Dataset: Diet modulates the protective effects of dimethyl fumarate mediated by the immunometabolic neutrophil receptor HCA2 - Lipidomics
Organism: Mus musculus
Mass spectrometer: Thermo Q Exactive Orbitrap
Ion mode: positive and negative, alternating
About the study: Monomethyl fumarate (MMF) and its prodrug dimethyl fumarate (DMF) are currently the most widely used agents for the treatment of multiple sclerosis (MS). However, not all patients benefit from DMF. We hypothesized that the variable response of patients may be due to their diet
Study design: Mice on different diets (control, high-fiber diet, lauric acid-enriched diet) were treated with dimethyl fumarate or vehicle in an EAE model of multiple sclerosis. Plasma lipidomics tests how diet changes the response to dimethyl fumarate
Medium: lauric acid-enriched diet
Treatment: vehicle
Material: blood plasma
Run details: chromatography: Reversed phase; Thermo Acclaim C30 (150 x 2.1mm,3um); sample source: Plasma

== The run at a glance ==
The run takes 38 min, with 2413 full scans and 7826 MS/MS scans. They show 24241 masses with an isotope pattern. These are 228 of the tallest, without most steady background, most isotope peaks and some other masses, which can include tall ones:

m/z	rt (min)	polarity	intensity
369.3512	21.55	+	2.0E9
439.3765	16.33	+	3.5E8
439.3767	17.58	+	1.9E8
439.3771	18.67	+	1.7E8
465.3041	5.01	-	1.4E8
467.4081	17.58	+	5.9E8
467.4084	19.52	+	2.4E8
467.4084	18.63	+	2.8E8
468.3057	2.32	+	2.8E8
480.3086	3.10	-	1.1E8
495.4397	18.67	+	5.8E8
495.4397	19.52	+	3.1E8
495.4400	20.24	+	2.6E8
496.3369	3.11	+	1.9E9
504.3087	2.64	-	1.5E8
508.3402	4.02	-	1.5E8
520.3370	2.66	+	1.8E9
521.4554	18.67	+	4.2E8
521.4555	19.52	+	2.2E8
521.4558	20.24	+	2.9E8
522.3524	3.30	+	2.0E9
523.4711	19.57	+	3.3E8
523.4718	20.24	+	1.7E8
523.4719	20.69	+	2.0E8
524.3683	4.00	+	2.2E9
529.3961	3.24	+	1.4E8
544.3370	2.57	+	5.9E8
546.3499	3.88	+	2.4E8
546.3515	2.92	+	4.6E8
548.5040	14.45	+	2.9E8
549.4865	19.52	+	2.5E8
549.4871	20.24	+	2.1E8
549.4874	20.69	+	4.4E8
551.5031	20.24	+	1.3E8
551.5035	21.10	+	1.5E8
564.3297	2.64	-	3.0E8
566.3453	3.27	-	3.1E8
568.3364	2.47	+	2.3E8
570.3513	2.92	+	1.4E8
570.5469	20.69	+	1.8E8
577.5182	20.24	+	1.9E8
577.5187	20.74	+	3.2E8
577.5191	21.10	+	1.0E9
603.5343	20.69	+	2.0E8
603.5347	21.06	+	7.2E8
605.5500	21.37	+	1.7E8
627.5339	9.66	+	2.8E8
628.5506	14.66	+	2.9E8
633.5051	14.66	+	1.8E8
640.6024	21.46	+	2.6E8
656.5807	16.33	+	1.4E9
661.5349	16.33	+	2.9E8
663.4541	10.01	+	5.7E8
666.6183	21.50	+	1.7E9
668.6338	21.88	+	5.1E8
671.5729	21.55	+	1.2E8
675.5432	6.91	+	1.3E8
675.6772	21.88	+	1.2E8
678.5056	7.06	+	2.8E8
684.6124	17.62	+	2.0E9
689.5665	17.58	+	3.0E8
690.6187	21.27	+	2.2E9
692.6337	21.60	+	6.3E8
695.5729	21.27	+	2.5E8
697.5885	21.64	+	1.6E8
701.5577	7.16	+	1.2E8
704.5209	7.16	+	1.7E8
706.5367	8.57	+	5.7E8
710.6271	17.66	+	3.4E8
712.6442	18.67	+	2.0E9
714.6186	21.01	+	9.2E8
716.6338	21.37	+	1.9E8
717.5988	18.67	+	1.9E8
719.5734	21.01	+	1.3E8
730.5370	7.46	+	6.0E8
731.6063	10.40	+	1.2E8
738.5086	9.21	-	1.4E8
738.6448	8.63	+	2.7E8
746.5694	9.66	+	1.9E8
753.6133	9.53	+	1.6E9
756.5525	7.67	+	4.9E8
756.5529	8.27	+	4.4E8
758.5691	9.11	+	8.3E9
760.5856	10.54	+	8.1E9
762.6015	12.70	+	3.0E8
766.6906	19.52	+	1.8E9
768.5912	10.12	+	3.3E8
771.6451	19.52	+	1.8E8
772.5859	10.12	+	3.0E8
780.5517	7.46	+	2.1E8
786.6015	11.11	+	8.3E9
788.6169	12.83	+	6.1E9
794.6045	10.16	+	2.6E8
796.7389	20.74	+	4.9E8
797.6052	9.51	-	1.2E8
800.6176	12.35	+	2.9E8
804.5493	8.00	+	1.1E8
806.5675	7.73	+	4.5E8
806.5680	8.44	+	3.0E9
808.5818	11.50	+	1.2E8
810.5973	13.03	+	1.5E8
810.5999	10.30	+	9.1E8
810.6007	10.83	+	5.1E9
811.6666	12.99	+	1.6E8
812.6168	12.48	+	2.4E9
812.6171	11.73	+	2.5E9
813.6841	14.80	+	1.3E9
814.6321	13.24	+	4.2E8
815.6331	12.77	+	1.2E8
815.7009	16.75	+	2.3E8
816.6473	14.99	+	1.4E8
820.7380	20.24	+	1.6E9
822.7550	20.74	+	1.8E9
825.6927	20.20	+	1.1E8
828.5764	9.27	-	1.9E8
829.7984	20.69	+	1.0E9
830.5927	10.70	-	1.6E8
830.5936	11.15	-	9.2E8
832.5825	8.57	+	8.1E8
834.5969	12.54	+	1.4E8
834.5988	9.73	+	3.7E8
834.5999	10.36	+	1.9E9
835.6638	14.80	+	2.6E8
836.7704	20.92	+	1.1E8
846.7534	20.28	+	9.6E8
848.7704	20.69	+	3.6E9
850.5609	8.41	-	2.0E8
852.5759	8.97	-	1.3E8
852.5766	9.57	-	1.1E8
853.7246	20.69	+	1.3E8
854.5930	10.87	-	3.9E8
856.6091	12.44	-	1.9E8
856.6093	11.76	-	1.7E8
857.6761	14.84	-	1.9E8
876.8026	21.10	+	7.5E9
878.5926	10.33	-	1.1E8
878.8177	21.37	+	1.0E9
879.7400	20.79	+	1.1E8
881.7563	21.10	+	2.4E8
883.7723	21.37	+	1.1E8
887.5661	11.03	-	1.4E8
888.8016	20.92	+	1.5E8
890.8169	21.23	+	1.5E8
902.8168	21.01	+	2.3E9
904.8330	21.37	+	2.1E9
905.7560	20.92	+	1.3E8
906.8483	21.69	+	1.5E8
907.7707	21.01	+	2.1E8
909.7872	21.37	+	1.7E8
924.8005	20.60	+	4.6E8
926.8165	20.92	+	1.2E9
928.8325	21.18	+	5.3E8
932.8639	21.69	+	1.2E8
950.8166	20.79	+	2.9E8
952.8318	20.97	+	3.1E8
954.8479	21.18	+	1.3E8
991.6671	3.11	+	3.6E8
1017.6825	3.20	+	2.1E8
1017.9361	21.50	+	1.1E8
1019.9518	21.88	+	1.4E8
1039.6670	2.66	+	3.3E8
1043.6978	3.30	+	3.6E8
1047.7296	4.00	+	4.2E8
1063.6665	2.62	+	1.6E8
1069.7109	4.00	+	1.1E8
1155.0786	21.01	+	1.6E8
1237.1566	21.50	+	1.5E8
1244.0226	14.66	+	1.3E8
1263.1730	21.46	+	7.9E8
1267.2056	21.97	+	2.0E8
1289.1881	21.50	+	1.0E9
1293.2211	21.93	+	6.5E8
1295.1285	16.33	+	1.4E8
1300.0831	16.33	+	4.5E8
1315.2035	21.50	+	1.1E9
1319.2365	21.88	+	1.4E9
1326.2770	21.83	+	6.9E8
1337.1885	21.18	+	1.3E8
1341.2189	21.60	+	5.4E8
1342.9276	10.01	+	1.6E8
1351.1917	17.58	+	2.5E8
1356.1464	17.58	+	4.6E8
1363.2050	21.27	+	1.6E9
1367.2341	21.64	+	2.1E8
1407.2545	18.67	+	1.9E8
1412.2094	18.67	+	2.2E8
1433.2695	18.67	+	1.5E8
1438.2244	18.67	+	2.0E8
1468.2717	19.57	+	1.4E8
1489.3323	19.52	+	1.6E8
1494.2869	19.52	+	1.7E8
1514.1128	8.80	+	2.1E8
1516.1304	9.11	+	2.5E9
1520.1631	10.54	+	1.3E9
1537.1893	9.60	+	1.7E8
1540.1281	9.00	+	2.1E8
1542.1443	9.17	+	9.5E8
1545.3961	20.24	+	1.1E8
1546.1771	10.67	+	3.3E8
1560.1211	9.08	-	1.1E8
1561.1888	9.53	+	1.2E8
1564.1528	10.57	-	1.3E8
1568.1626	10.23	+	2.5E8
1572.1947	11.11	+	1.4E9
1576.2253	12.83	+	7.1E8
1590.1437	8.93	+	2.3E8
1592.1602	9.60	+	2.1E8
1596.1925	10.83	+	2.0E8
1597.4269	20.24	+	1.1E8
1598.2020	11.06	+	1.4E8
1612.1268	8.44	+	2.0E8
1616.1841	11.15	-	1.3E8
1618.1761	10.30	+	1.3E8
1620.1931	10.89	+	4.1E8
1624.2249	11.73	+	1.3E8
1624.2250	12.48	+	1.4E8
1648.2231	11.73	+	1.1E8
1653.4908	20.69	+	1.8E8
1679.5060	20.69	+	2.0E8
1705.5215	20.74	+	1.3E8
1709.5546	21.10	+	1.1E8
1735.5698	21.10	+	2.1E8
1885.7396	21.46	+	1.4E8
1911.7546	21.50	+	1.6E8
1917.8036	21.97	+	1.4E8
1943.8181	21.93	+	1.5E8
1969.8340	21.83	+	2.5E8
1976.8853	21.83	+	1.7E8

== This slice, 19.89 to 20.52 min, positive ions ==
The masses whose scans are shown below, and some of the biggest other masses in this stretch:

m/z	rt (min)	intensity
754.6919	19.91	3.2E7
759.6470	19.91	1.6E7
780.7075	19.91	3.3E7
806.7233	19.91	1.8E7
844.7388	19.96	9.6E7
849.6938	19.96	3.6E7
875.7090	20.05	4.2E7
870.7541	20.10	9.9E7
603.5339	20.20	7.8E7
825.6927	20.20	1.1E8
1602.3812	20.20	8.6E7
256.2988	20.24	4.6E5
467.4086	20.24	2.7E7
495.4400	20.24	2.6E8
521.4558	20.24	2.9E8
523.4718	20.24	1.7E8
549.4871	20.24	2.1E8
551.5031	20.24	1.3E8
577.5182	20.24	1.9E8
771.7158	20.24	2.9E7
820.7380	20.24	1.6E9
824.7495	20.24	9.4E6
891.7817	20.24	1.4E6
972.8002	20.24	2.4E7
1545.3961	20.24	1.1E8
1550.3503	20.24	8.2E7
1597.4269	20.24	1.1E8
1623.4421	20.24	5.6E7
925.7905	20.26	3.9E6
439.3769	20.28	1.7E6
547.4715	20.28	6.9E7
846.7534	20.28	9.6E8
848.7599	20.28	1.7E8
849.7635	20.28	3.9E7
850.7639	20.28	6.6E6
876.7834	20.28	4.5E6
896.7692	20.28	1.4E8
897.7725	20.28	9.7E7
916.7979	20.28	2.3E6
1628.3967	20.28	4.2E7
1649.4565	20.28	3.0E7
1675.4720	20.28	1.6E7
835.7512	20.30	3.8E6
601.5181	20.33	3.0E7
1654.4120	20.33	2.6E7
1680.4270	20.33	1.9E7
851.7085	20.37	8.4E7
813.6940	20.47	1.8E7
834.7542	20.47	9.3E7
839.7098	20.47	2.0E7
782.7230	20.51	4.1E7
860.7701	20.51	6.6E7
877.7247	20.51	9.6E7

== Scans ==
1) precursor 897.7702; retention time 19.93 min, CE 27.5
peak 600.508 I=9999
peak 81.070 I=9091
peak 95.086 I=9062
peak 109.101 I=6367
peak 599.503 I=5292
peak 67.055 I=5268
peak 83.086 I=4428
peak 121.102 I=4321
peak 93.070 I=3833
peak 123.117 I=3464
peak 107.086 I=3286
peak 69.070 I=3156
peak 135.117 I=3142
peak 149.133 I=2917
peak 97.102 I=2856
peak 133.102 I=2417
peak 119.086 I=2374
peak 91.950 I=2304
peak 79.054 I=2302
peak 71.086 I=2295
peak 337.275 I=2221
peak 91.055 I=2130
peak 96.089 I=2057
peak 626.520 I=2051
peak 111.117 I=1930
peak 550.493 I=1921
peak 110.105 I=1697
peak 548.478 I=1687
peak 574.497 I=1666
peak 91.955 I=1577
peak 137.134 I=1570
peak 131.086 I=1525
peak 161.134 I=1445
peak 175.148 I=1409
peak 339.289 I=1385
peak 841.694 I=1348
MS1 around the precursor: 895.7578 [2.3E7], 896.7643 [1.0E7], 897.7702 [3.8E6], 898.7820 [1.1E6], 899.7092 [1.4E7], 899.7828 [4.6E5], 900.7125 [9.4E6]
The ion is C57H102NO6+. (p = 0.98) Likely class: Glycerolipids. What was isolated is the M+1 isotope of that ion.

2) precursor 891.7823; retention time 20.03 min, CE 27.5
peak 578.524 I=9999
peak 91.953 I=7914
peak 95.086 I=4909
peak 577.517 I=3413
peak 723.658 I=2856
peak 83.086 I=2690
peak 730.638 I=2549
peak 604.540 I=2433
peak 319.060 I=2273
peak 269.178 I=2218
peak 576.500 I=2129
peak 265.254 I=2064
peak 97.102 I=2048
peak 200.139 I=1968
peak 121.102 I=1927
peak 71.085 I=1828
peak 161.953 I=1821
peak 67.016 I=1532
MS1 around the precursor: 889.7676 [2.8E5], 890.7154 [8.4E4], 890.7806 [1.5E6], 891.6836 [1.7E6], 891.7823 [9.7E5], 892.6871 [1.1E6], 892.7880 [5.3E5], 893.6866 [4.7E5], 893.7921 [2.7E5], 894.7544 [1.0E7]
Small ions: 121.102 C9H13+, 97.102 C7H13+, 95.086 C7H11+, 83.086 C6H11+, 71.085 C5H11+. The spectrum may be mixed.

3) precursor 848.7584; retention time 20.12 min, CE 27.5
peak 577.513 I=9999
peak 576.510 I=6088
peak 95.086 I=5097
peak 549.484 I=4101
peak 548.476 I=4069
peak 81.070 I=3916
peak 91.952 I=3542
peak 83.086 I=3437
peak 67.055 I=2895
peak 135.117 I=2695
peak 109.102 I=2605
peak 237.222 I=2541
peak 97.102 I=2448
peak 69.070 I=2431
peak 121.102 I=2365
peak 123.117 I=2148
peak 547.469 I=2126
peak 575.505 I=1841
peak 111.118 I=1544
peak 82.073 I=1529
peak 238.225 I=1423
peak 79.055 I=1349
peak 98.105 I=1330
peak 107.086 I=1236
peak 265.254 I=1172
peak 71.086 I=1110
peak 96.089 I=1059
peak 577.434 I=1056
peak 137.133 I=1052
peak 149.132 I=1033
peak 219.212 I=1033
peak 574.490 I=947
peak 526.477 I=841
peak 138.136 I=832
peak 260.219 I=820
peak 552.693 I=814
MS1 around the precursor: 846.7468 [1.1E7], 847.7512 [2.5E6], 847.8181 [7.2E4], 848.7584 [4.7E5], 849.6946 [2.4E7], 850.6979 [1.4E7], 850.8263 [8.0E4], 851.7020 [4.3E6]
Best ion formula, uncertain: C53H100NO6+. What was isolated is the M+2 isotope of that ion. (p = 0.63)

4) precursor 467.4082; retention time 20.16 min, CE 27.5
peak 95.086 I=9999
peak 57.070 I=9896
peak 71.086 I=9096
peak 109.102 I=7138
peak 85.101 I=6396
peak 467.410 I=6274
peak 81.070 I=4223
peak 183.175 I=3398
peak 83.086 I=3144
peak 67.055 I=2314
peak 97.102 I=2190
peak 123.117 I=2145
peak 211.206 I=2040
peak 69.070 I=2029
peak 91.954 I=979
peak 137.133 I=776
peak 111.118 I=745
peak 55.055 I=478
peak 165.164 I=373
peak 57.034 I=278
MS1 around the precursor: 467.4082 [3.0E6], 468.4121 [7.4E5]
The ion is C29H55O4+. (p = 1.00). Likely class: Glycerolipids. May be an in-source fragment.
Peak formulas, by exact mass: 467.410 = C29H55O4+ precursor; 211.206 = C14H27O+; 183.175 = C12H23O+; 137.133 = C10H17+; 123.117 = C9H15+; 111.118 = C8H15+; 109.102 = C8H13+; 97.102 = C7H13+; 95.086 = C7H11+; 85.101 = C6H13+; 83.086 = C6H11+; 81.070 = C6H9+; 71.086 = C5H11+; 69.070 = C5H9+; 67.055 = C5H7+; 57.070 = C4H9+; 55.055 = C4H7+

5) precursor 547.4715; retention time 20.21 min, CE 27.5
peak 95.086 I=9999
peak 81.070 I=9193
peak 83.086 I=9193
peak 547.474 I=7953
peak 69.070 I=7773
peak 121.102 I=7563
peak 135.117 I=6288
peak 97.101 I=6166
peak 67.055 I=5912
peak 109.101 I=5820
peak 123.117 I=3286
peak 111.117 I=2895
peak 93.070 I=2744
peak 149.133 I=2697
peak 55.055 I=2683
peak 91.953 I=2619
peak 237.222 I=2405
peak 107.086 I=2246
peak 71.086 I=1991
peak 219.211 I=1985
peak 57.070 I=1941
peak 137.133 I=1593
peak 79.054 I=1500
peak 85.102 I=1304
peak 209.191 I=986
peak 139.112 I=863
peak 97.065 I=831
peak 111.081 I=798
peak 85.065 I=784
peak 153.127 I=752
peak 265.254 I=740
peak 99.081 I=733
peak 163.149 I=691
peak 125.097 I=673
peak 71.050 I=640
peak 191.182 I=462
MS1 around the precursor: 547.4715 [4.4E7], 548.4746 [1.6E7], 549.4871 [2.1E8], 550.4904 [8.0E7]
The ion is C35H63O4+. (p = 0.99). Likely class: Glycerolipids.
Peak formulas, by exact mass: 547.474 = C35H63O4+ precursor; 265.254 = C18H33O+; 237.222 = C16H29O+; 219.211 = C16H27+; 209.191 = C14H25O+; 191.182 = C14H23+; 163.149 = C12H19+; 153.127 = C10H17O+; 149.133 = C11H17+; 139.112 = C9H15O+; 137.133 = C10H17+; 135.117 = C10H15+; 125.097 = C8H13O+; 123.117 = C9H15+; 121.102 = C9H13+; 111.117 = C8H15+; 111.081 = C7H11O+; 109.101 = C8H13+; 107.086 = C8H11+; 99.081 = C6H11O+; 97.101 = C7H13+; 97.065 = C6H9O+; 95.086 = C7H11+; 93.070 = C7H9+; 85.102 = C6H13+; 85.065 = C5H9O+; 83.086 = C6H11+; 81.070 = C6H9+; 79.054 = C6H7+; 71.086 = C5H11+; 71.050 = C4H7O+; 69.070 = C5H9+; 67.055 = C5H7+; 57.070 = C4H9+; 55.055 = C4H7+

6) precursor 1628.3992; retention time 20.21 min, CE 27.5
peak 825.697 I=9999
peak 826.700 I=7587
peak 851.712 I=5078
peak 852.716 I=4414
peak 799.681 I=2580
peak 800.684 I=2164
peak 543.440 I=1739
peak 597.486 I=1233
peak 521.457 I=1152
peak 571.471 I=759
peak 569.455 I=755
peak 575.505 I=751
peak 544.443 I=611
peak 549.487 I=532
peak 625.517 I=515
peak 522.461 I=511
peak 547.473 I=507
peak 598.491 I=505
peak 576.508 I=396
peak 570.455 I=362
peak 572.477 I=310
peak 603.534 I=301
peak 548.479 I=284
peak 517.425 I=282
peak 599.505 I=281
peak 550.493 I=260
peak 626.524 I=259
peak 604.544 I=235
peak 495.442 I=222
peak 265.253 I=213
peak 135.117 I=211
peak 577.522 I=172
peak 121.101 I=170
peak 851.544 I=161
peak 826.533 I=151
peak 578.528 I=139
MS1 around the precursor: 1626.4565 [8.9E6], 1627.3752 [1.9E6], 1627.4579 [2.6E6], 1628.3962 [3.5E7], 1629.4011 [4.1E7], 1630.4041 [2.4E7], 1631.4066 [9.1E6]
Best ion formula, uncertain: C102H188NaO12+. Another ion of the same compound would help confirm this. Much of the strong signal is not assigned to this ion.

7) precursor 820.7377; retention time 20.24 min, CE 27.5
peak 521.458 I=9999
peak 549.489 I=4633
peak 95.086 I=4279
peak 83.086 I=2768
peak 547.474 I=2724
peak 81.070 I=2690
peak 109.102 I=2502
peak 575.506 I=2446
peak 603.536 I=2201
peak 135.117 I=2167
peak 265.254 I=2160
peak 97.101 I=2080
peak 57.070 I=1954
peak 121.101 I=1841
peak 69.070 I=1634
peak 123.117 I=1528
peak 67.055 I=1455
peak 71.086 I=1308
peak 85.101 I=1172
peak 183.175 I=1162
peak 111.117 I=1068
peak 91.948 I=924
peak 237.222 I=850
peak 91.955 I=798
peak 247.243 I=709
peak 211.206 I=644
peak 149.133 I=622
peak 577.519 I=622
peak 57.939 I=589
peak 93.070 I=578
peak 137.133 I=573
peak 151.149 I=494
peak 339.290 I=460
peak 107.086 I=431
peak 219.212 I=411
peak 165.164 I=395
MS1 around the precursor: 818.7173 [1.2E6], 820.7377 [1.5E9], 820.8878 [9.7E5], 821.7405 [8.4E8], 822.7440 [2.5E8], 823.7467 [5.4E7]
[M+NH4]+ of TG 48:2, C51H94O6 (rule-based lipid annotation).
Peak formulas, by exact mass: 603.536 = C39H71O4+; 577.519 = C37H69O4+; 575.506 = C37H67O4+; 549.489 = C35H65O4+; 547.474 = C35H63O4+; 521.458 = C33H61O4+; 339.290 = C21H39O3+; 265.254 = C18H33O+; 247.243 = C18H31+; 237.222 = C16H29O+; 219.212 = C16H27+; 211.206 = C14H27O+; 183.175 = C12H23O+; 151.149 = C11H19+; 149.133 = C11H17+; 137.133 = C10H17+; 135.117 = C10H15+; 123.117 = C9H15+; 121.101 = C9H13+; 111.117 = C8H15+; 109.102 = C8H13+; 107.086 = C8H11+; 97.101 = C7H13+; 95.086 = C7H11+; 93.070 = C7H9+; 85.101 = C6H13+; 83.086 = C6H11+; 81.070 = C6H9+; 71.086 = C5H11+; 69.070 = C5H9+; 67.055 = C5H7+; 57.070 = C4H9+

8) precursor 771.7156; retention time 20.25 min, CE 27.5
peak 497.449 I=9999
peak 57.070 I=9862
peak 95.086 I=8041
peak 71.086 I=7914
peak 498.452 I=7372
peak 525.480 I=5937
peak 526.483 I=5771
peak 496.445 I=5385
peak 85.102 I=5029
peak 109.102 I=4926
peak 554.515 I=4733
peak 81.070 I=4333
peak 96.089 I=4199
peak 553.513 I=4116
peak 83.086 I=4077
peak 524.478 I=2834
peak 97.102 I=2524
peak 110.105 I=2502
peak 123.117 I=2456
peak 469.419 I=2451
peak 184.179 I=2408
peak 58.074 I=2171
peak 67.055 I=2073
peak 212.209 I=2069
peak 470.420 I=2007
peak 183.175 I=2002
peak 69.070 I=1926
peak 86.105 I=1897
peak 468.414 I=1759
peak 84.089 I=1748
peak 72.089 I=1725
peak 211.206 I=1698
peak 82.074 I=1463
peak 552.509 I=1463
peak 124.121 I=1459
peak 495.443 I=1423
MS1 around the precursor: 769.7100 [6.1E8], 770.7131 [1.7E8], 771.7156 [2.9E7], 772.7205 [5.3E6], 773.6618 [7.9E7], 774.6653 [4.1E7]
Small ions: 123.117 C9H15+, 109.102 C8H13+, 97.102 C7H13+, 95.086 C7H11+, 85.102 C6H13+, 83.086 C6H11+, 81.070 C6H9+, 71.086 C5H11+, 69.070 C5H9+, 67.055 C5H7+, 57.070 C4H9+.

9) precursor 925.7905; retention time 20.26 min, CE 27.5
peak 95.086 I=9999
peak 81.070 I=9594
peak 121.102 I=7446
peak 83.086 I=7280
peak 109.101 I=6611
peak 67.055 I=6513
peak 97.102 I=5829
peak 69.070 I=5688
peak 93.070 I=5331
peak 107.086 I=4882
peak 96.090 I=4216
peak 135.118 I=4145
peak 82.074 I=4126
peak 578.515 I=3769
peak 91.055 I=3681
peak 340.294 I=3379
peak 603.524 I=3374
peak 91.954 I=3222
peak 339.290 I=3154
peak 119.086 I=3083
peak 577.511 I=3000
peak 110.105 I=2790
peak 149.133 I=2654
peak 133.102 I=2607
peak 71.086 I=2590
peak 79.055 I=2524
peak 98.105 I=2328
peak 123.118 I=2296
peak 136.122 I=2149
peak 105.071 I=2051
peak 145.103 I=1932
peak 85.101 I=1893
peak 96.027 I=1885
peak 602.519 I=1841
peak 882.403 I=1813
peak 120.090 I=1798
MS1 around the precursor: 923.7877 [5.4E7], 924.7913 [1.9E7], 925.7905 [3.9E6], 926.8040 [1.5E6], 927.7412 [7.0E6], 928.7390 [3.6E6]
Best ion formula, uncertain: C58H105N2O6+. Another ion of the same compound would help confirm this. (p = 0.79).
Peak formulas, by exact mass: 602.519 = C38H68NO4+; 578.515 = C36H68NO4+; 577.511 = C39H65N2O+; 339.290 = C21H39O3+; 149.133 = C11H17+; 145.103 = C11H13+; 135.118 = C10H15+; 133.102 = C10H13+; 123.118 = C9H15+; 121.102 = C9H13+; 119.086 = C9H11+; 109.101 = C8H13+; 107.086 = C8H11+; 105.071 = C8H9+; 97.102 = C7H13+; 95.086 = C7H11+; 93.070 = C7H9+; 91.055 = C7H7+; 85.101 = C6H13+; 83.086 = C6H11+; 81.070 = C6H9+; 79.055 = C6H7+; 71.086 = C5H11+; 69.070 = C5H9+; 67.055 = C5H7+

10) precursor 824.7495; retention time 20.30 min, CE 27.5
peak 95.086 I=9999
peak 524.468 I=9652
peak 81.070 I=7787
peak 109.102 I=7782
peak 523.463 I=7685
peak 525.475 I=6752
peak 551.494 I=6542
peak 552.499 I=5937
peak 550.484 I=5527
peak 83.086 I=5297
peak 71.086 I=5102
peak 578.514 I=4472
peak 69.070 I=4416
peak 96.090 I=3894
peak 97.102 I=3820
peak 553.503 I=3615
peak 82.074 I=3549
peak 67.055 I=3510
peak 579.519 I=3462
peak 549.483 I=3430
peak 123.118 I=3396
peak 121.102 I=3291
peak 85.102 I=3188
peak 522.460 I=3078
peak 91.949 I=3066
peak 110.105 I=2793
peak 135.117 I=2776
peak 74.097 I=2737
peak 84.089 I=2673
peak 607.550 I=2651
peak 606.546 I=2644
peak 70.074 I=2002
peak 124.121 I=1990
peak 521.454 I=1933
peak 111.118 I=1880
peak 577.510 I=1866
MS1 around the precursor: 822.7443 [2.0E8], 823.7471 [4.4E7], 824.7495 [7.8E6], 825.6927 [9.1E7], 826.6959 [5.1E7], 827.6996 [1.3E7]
Small ions: 135.117 C10H15+, 123.118 C9H15+, 121.102 C9H13+, 111.118 C8H15+, 109.102 C8H13+, 97.102 C7H13+, 95.086 C7H11+, 85.102 C6H13+, 83.086 C6H11+, 81.070 C6H9+, 74.097 C4H12N+, 71.086 C5H11+, 69.070 C5H9+, 67.055 C5H7+.

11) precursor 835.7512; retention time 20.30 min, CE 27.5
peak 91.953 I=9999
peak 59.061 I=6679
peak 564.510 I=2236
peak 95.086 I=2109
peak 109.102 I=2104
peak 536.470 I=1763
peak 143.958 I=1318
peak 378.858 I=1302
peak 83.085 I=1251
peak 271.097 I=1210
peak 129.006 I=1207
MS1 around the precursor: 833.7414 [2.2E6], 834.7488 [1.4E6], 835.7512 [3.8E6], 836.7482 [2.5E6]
Best ion formula, uncertain: C52H100NO6+. What was isolated is the M+1 isotope of that ion.

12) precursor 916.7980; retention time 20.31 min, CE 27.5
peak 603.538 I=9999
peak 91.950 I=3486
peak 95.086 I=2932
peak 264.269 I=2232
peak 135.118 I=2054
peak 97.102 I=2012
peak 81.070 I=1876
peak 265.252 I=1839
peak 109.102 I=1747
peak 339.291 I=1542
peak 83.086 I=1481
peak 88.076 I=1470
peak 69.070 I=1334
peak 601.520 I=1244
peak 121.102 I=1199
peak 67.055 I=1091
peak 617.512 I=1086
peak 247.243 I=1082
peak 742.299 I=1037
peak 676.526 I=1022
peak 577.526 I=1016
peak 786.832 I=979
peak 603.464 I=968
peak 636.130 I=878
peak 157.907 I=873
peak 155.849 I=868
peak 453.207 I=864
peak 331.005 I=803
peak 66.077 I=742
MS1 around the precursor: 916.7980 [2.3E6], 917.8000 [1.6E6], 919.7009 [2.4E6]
Small ions: 135.118 C10H15+, 121.102 C9H13+, 109.102 C8H13+, 97.102 C7H13+, 95.086 C7H11+, 88.076 C4H10NO+, 83.086 C6H11+, 81.070 C6H9+, 69.070 C5H9+, 67.055 C5H7+.

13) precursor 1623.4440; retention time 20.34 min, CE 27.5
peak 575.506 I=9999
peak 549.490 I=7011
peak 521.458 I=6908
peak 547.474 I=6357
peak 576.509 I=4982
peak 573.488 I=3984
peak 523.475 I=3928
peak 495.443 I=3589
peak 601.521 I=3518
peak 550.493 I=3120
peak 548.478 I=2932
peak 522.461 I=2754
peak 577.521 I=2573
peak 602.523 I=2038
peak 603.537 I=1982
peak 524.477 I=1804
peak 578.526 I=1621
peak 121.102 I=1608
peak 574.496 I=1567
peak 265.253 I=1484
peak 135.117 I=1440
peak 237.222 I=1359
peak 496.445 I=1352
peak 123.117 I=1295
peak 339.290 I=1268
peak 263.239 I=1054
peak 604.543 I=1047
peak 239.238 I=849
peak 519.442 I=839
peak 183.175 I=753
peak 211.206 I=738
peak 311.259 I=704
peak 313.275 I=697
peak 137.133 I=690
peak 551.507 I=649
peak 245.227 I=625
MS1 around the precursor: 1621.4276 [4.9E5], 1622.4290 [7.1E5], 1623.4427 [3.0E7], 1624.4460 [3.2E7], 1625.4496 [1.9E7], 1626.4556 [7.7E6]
Elutes with scan 7, and together they fit one molecule, C51H94O6, as [M+NH4]+ there and [2M+NH4]+ here. So this ion is probably C102H192NO12+.

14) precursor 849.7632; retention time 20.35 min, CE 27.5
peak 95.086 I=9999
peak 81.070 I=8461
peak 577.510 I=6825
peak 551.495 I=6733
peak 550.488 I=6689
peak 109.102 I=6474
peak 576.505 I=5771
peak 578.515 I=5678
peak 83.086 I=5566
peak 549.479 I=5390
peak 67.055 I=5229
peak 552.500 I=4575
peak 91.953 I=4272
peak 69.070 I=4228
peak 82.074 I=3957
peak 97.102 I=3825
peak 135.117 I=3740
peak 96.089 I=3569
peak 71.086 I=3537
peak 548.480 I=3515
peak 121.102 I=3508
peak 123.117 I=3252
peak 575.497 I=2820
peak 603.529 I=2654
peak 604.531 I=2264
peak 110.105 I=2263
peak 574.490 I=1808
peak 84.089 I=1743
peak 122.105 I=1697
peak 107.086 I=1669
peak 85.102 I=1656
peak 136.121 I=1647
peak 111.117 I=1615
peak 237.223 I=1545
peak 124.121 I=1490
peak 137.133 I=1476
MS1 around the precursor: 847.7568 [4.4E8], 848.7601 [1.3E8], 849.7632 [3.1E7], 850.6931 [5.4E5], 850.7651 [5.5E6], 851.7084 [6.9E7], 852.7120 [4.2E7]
The ion is C52H101N2O6+. Another ion of the same compound would help confirm this. (p = 0.95).
Peak formulas, by exact mass: 604.531 = C38H70NO4+; 603.529 = C34H71N2O6+; 578.515 = C36H68NO4+; 576.505 = C36H66NO4+; 575.497 = C32H67N2O6+; 552.500 = C34H66NO4+; 550.488 = C34H64NO4+; 237.223 = C16H29O+; 137.133 = C10H17+; 135.117 = C10H15+; 123.117 = C9H15+; 121.102 = C9H13+; 111.117 = C8H15+; 109.102 = C8H13+; 107.086 = C8H11+; 97.102 = C7H13+; 95.086 = C7H11+; 85.102 = C6H13+; 83.086 = C6H11+; 81.070 = C6H9+; 71.086 = C5H11+; 69.070 = C5H9+; 67.055 = C5H7+

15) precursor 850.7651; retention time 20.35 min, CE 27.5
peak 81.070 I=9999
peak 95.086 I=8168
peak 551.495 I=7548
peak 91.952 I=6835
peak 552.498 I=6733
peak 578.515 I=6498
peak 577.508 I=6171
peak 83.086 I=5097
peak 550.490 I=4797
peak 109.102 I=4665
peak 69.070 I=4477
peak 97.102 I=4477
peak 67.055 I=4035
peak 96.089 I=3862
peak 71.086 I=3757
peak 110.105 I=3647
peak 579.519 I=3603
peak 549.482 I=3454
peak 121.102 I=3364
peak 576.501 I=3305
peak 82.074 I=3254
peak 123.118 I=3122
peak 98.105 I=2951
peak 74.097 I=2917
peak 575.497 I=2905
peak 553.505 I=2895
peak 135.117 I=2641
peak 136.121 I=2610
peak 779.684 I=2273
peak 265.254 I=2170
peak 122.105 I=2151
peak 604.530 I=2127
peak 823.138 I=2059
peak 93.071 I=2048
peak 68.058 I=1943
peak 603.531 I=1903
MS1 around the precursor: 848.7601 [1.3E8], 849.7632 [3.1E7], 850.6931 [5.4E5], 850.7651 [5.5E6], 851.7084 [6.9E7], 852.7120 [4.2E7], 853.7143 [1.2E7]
Small ions: 135.117 C10H15+, 123.118 C9H15+, 121.102 C9H13+, 109.102 C8H13+, 97.102 C7H13+, 95.086 C7H11+, 93.071 C7H9+, 83.086 C6H11+, 81.070 C6H9+, 74.097 C4H12N+, 71.086 C5H11+, 69.070 C5H9+, 67.055 C5H7+.

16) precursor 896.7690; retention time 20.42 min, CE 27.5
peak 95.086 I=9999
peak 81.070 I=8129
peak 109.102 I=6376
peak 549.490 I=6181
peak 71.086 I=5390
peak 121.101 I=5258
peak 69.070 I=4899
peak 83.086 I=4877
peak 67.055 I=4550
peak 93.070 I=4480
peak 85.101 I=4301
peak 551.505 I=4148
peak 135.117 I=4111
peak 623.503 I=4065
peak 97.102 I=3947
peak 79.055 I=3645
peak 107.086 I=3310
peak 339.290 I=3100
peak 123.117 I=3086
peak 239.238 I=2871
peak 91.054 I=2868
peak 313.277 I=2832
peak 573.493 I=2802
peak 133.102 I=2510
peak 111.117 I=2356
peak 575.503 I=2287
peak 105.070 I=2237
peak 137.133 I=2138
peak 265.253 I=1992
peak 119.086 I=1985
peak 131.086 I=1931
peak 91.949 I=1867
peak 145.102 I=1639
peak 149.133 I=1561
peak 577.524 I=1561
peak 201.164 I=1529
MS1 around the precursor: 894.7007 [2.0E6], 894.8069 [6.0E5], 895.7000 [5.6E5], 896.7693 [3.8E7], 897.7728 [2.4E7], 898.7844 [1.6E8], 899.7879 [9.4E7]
The ion is C57H102NO6+. (p = 0.98). Likely class: Glycerolipids.
Peak formulas, by exact mass: 623.503 = C41H67O4+; 575.503 = C37H67O4+; 573.493 = C37H65O4+; 551.505 = C35H67O4+; 549.490 = C35H65O4+; 339.290 = C21H39O3+; 265.253 = C18H33O+; 239.238 = C16H31O+; 201.164 = C15H21+; 149.133 = C11H17+; 145.102 = C11H13+; 137.133 = C10H17+; 135.117 = C10H15+; 133.102 = C10H13+; 131.086 = C10H11+; 123.117 = C9H15+; 121.101 = C9H13+; 119.086 = C9H11+; 111.117 = C8H15+; 109.102 = C8H13+; 107.086 = C8H11+; 105.070 = C8H9+; 97.102 = C7H13+; 95.086 = C7H11+; 93.070 = C7H9+; 91.054 = C7H7+; 85.101 = C6H13+; 83.086 = C6H11+; 81.070 = C6H9+; 79.055 = C6H7+; 71.086 = C5H11+; 69.070 = C5H9+; 67.055 = C5H7+

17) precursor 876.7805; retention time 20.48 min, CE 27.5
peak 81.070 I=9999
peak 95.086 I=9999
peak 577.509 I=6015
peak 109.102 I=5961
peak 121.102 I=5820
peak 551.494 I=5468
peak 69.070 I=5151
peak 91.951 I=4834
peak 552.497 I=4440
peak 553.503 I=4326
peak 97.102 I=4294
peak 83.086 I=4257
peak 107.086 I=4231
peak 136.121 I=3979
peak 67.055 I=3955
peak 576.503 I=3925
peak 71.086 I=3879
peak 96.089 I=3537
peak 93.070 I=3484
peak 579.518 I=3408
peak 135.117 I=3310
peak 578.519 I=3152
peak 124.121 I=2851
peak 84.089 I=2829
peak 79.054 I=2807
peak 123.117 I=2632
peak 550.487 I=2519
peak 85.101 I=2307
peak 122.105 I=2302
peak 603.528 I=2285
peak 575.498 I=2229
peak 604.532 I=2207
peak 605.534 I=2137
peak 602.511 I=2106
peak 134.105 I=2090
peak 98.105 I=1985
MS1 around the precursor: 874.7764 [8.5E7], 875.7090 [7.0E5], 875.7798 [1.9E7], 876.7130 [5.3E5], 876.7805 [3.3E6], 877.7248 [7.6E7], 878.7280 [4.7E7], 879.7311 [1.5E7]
Small ions: 135.117 C10H15+, 123.117 C9H15+, 121.102 C9H13+, 109.102 C8H13+, 107.086 C8H11+, 97.102 C7H13+, 95.086 C7H11+, 93.070 C7H9+, 85.101 C6H13+, 83.086 C6H11+, 81.070 C6H9+, 79.054 C6H7+, 71.086 C5H11+, 69.070 C5H9+, 67.055 C5H7+.

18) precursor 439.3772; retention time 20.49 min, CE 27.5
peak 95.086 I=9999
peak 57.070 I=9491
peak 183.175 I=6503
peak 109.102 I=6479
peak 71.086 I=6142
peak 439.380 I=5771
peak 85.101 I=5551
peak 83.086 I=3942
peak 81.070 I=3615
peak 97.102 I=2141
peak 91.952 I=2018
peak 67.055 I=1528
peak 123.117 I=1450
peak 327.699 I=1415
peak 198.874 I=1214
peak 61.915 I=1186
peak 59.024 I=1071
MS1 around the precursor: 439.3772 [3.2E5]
The ion is C27H51O4+. (p = 0.98). Likely class: Glycerolipids. May be an in-source fragment.
Peak formulas, by exact mass: 439.380 = C27H51O4+ precursor; 183.175 = C12H23O+; 123.117 = C9H15+; 109.102 = C8H13+; 97.102 = C7H13+; 95.086 = C7H11+; 85.101 = C6H13+; 83.086 = C6H11+; 81.070 = C6H9+; 71.086 = C5H11+; 67.055 = C5H7+; 57.070 = C4H9+

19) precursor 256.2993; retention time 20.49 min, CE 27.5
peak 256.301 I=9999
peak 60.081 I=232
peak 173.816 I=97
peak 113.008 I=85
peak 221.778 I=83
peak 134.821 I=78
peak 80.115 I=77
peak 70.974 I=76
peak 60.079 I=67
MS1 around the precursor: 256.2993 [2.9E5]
Best ion formula, uncertain: C17H38N+.

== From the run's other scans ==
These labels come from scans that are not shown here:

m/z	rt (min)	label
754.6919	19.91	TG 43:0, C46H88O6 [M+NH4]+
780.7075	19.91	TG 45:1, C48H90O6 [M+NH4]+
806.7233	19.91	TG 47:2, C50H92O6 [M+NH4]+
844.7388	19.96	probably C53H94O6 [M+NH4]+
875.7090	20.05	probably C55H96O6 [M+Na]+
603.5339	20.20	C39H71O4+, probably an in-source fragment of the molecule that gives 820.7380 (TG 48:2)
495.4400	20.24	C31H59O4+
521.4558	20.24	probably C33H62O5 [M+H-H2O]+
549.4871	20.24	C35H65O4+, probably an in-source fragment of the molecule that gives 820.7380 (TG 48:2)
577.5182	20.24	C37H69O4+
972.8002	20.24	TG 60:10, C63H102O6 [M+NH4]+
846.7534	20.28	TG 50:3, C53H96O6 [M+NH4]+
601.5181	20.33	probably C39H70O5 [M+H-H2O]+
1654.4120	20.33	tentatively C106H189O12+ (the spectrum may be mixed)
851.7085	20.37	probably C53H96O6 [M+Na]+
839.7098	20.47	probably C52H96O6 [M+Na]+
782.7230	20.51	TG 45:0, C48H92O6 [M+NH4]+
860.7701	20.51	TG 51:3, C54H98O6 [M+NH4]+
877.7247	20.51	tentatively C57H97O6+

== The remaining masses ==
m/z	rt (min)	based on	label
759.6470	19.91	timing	probably [M+Na]+ of the molecule that gives 754.6919 (TG 43:0)
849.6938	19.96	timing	probably [M+Na]+ of the molecule that gives 844.7388 (C53H94O6)
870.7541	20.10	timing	probably [M+NH4]+ of the molecule that gives 875.7090 (C55H96O6)
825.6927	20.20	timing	probably [M+Na]+ of the molecule that gives 820.7380 (TG 48:2)
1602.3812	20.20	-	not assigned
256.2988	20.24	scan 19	tentatively C17H38N+
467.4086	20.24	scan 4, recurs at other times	C29H55O4+ (perhaps background, or a peak's tail)
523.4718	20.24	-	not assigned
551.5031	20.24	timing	probably an in-source fragment of the molecule that gives 896.7692 (C57H102NO6+)
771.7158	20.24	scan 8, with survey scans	probably an isotope peak of 768.7072
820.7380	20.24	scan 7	TG 48:2, C51H94O6 [M+NH4]+
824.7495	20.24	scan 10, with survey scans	probably an isotope peak of 820.7380
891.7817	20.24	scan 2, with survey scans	probably an isotope peak of 890.7788
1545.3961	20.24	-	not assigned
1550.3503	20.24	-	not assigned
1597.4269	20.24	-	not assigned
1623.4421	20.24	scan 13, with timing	probably [2M+NH4]+ of the molecule that gives 820.7380 (TG 48:2)
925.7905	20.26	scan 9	tentatively C58H105N2O6+
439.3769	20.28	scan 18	C27H51O4+
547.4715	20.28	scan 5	C35H63O4+
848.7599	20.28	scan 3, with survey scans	probably an isotope peak of 846.7534
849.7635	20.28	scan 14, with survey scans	probably an isotope peak of 846.7534, and not the ion that its scan alone suggests
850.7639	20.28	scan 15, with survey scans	probably an isotope peak of 846.7534
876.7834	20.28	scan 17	not assigned
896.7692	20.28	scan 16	C57H102NO6+
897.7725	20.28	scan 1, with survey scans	probably an isotope peak of 896.7692
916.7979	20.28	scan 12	not assigned
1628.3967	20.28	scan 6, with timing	probably [2M+Na]+ of the molecule that gives 820.7380 (TG 48:2)
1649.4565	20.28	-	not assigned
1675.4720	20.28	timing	probably [2M+NH4]+ of the molecule that gives 846.7534 (TG 50:3)
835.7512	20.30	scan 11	perhaps an isotope peak of C52H100NO6+
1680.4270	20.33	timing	probably [2M+Na]+ of the molecule that gives 846.7534 (TG 50:3)
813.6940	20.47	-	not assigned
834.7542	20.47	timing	probably [M+NH4]+ of the molecule that gives 839.7098 (C52H96O6)

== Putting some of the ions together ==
- At 19.91 min, 2 masses probably come from one molecule, TG 43:0 (C46H88O6): 754.6919 [M+NH4]+ and 759.6470 [M+Na]+.
- At 19.96 min, 2 masses probably come from one molecule, C53H94O6: 844.7388 [M+NH4]+ and 849.6938 [M+Na]+.
- At 20.05 min, 2 masses probably come from one molecule, C55H96O6: 875.7090 [M+Na]+ and 870.7541 [M+NH4]+.
- At 20.24 min, 6 masses probably come from one molecule, TG 48:2 (C51H94O6): 820.7380 [M+NH4]+, 825.6927 [M+Na]+, 1628.3967 [2M+Na]+, 1623.4421 [2M+NH4]+, 549.4871 fragment and 603.5339 fragment.
- At 20.28 min, 3 masses probably come from one molecule, TG 50:3 (C53H96O6): 846.7534 [M+NH4]+, 1680.4270 [2M+Na]+ and 1675.4720 [2M+NH4]+.
- At 20.47 min, 2 masses probably come from one molecule, C52H96O6: 839.7098 [M+Na]+ and 834.7542 [M+NH4]+.